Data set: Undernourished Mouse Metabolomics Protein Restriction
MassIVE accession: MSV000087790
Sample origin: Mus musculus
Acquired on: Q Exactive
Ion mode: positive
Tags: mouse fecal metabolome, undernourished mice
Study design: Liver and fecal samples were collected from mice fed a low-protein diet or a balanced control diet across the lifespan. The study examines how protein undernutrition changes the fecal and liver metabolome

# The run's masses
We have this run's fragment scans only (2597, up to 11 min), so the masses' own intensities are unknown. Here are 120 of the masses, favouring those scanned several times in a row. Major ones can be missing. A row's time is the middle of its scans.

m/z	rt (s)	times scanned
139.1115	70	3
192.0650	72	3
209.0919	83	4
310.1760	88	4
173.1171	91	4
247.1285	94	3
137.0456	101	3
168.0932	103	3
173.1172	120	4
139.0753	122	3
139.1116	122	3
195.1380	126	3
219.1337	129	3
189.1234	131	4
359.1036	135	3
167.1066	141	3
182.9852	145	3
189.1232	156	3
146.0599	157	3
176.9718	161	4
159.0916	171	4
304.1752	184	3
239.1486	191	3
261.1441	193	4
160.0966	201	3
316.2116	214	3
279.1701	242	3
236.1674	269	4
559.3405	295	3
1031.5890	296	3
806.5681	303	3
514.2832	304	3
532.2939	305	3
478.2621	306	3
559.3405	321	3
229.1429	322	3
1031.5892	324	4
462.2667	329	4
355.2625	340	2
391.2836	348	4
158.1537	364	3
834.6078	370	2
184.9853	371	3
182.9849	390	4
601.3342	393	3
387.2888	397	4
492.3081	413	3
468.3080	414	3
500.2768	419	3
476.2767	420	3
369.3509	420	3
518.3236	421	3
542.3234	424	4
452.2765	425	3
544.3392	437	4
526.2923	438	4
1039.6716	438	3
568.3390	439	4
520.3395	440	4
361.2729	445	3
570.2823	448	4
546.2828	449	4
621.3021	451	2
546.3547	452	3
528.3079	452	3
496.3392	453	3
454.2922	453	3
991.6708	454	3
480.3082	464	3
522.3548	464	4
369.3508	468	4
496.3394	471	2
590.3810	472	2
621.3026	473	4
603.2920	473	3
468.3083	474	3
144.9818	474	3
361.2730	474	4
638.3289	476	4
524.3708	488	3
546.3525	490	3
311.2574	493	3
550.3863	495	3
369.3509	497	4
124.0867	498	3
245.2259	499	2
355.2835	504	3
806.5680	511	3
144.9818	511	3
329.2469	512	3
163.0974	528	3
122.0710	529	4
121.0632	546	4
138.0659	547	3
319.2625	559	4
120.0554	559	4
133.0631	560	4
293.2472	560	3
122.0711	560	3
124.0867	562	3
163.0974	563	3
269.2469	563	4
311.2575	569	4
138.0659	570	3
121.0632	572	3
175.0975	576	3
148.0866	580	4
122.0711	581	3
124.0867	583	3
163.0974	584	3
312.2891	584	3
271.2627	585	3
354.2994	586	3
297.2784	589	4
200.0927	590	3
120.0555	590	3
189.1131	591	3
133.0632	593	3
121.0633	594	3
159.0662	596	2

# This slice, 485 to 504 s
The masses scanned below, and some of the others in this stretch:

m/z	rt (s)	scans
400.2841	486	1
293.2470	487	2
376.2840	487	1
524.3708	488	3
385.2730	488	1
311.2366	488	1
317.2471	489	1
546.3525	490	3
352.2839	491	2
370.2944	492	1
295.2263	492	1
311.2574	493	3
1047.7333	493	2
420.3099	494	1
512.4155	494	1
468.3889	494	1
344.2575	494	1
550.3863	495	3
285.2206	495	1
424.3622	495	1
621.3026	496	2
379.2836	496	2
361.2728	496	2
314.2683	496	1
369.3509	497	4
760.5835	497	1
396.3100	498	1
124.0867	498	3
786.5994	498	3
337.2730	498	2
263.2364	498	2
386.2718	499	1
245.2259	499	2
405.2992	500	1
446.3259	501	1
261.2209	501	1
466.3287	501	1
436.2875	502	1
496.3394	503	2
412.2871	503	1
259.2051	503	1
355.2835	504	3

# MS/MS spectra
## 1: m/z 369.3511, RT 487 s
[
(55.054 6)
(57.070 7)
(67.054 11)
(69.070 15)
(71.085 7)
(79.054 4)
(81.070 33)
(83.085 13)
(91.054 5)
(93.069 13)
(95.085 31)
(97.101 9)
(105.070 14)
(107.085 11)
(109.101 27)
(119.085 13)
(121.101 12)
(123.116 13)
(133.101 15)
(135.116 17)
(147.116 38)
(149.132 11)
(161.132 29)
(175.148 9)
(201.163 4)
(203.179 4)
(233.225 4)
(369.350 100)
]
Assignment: Ion formula C27H45+; adduct and structure open. Confidence 1.00. Likely class: Steroids and steroid derivatives.

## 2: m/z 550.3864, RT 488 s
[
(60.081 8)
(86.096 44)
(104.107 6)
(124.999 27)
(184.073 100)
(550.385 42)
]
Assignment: lysophosphatidylcholine; LPC 20:1; C28H56NO7P; [M+H]+. The chain is known only by its carbons and double bonds.

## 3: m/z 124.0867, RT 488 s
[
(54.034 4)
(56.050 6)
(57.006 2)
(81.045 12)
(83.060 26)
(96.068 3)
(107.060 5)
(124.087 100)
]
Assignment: Ion formula C6H10N3+; adduct and structure open. Confidence 1.00.

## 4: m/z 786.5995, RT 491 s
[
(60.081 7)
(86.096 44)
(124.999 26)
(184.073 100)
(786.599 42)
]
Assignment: Level 3: PC 36:2 | C44H84NO8P | [M+H]+.

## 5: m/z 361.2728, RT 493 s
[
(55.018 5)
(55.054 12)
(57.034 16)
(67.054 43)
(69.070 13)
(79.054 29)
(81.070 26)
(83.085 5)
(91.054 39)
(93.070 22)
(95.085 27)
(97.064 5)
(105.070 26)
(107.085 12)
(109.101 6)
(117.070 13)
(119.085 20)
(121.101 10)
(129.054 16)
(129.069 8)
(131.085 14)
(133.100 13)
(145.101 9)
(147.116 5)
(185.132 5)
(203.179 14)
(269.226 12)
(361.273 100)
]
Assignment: Ion formula C23H37O3+; adduct and structure open. Confidence 1.00.

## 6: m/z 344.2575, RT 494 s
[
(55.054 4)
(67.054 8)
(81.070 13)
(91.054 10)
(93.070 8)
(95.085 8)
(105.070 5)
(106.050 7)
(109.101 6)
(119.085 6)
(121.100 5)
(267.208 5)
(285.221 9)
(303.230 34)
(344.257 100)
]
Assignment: Ion formula C22H34NO2+; adduct and structure open. Confidence 0.97.

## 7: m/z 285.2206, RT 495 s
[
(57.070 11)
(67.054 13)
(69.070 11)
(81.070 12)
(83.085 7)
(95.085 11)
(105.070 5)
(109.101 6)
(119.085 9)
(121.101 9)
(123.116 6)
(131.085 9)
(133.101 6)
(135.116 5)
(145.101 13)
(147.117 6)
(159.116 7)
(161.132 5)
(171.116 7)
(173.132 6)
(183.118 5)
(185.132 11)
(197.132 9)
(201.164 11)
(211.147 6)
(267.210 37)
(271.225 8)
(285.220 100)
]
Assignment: Ion formula C20H29O+; adduct and structure open. Confidence 1.00.

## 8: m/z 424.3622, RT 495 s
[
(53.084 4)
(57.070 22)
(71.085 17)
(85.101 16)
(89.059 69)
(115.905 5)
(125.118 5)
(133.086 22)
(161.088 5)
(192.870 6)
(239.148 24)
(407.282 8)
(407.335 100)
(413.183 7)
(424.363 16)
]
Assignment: Precursor loses NH3 to 407.335. Likely Laureth-5, CCCCCCCCCCCCOCCOCCOCCOCCOCCO or a close isomer (C22H46O6, [M+NH4]+). Confidence 0.75. Likely class: Organooxygen compounds.

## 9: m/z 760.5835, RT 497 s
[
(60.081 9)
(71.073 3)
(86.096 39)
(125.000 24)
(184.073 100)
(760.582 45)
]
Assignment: [M+H]+ of PC 34:1, C42H82NO8P (rule-based lipid annotation). Sum composition; the individual chains are not resolved.

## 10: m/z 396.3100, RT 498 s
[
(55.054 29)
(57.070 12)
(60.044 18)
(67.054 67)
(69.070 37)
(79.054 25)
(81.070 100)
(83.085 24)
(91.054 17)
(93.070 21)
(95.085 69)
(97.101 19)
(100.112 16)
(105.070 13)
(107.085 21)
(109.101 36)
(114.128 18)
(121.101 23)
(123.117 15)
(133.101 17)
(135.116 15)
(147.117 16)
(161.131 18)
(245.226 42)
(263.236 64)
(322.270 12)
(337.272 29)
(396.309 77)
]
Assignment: Ion formula C23H42NO4+; adduct and structure open. Confidence 0.99.

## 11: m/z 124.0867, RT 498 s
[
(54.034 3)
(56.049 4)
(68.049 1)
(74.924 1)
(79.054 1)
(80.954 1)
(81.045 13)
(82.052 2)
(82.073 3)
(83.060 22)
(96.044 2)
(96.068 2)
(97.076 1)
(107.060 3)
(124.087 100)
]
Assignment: Ion formula C6H10N3+; adduct and structure open. Confidence 1.00.

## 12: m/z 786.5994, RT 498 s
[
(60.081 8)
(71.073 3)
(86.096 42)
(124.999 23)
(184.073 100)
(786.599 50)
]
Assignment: Level 3: PC 36:2 | C44H84NO8P | [M+H]+. Only the total of carbons and double bonds is known.

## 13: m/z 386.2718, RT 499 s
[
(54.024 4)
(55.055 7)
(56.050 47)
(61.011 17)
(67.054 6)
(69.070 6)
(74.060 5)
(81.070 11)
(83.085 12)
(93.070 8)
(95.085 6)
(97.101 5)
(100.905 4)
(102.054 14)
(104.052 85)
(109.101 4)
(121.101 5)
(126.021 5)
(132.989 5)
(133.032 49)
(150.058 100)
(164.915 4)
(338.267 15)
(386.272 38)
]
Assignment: Ion C21H40NO3S+, likely [M+H]+ of C21H39NO3S; structure open. Confidence 0.99.

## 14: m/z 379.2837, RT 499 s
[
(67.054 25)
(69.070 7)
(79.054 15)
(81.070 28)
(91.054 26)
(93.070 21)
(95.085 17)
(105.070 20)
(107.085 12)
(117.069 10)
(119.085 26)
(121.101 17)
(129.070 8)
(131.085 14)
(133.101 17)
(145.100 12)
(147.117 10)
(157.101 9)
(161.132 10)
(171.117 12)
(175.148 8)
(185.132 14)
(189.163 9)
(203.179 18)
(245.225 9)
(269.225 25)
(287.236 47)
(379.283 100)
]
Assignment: Ion formula C23H39O4+; adduct and structure open. Confidence 1.00. Likely class: Glycerolipids.

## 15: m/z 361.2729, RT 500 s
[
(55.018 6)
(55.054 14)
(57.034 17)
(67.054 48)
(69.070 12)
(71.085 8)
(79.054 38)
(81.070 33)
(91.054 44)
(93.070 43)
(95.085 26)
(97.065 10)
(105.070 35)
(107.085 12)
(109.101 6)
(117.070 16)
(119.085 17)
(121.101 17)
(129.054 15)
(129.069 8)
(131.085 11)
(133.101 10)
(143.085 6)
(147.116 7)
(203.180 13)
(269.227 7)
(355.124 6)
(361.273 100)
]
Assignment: Ion formula C23H37O3+; adduct and structure open. Confidence 1.00.

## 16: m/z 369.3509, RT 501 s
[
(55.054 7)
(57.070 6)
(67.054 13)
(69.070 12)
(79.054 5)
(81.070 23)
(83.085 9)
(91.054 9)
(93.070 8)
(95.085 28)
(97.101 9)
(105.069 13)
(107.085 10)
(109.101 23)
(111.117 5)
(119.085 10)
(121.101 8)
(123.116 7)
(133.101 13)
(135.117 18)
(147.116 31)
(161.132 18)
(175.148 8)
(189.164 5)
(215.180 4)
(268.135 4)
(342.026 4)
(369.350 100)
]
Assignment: Ion formula C27H45+; adduct and structure open. Confidence 1.00. Likely class: Steroids and steroid derivatives.

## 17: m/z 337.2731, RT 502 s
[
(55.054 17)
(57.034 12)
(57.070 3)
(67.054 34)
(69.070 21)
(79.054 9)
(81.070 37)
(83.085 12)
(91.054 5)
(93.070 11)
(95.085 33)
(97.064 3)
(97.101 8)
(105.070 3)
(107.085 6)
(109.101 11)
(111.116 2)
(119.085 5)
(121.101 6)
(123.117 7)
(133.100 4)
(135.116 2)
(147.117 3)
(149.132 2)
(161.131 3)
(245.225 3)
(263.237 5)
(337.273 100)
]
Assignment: Ion formula C21H37O3+; adduct and structure open. Confidence 1.00.

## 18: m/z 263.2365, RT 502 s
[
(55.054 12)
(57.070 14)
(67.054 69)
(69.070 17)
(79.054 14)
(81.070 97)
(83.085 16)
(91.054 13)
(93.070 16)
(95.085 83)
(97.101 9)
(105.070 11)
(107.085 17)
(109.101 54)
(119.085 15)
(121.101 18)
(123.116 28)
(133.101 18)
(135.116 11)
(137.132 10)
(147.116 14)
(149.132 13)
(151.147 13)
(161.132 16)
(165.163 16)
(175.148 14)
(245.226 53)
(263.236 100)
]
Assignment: Ion formula C18H31O+; adduct and structure open. Confidence 1.00.

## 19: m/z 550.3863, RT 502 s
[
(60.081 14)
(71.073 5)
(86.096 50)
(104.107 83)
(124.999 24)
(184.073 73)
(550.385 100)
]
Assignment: Level 3: LPC 20:1 | C28H56NO7P | [M+H]+.

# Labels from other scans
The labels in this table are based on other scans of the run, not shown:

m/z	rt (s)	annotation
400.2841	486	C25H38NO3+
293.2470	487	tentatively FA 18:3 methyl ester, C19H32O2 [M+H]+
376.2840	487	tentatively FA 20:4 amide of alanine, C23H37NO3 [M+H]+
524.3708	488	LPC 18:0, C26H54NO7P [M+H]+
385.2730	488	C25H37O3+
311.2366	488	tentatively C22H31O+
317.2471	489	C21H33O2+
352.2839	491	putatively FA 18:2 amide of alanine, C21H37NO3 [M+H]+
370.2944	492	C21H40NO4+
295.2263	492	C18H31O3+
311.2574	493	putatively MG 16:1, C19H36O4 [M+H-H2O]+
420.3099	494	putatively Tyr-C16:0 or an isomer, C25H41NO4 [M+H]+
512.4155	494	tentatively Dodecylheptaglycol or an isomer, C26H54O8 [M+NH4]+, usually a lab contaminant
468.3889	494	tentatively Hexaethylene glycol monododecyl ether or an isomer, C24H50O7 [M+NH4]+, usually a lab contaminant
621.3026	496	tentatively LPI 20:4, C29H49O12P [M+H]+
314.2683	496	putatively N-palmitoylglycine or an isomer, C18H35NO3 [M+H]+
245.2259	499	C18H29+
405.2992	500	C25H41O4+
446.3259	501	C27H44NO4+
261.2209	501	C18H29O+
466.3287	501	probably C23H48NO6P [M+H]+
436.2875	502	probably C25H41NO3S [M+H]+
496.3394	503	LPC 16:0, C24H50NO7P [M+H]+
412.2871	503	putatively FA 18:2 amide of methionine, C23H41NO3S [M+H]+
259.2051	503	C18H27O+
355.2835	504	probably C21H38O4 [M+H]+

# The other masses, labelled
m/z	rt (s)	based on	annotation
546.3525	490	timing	probably [M+Na]+ of the molecule that gives 524.3708 (LPC 18:0)
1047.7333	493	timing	probably [2M+H]+ of the molecule that gives 524.3708 (LPC 18:0)
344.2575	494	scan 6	C22H34NO2+
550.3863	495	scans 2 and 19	LPC 20:1, C28H56NO7P [M+H]+
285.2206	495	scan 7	C20H29O+
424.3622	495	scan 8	likely Laureth-5 or an isomer, C22H46O6 [M+NH4]+, usually a lab contaminant
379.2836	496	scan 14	C23H39O4+
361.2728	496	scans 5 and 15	C23H37O3+
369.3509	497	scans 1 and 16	C27H45+
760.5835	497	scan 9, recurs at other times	PC 34:1, C42H82NO8P [M+H]+ (perhaps background, or a peak's tail)
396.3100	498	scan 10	C23H42NO4+
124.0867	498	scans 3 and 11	C6H10N3+
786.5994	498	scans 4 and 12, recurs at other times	PC 36:2, C44H84NO8P [M+H]+ (perhaps background, or a peak's tail)
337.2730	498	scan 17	C21H37O3+
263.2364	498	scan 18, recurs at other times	C18H31O+ (perhaps background, or a peak's tail)
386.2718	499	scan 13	probably C21H39NO3S [M+H]+

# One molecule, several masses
- At 488 s, 3 masses probably come from one molecule, LPC 18:0 (C26H54NO7P): 524.3708 [M+H]+, 546.3525 [M+Na]+ and 1047.7333 [2M+H]+.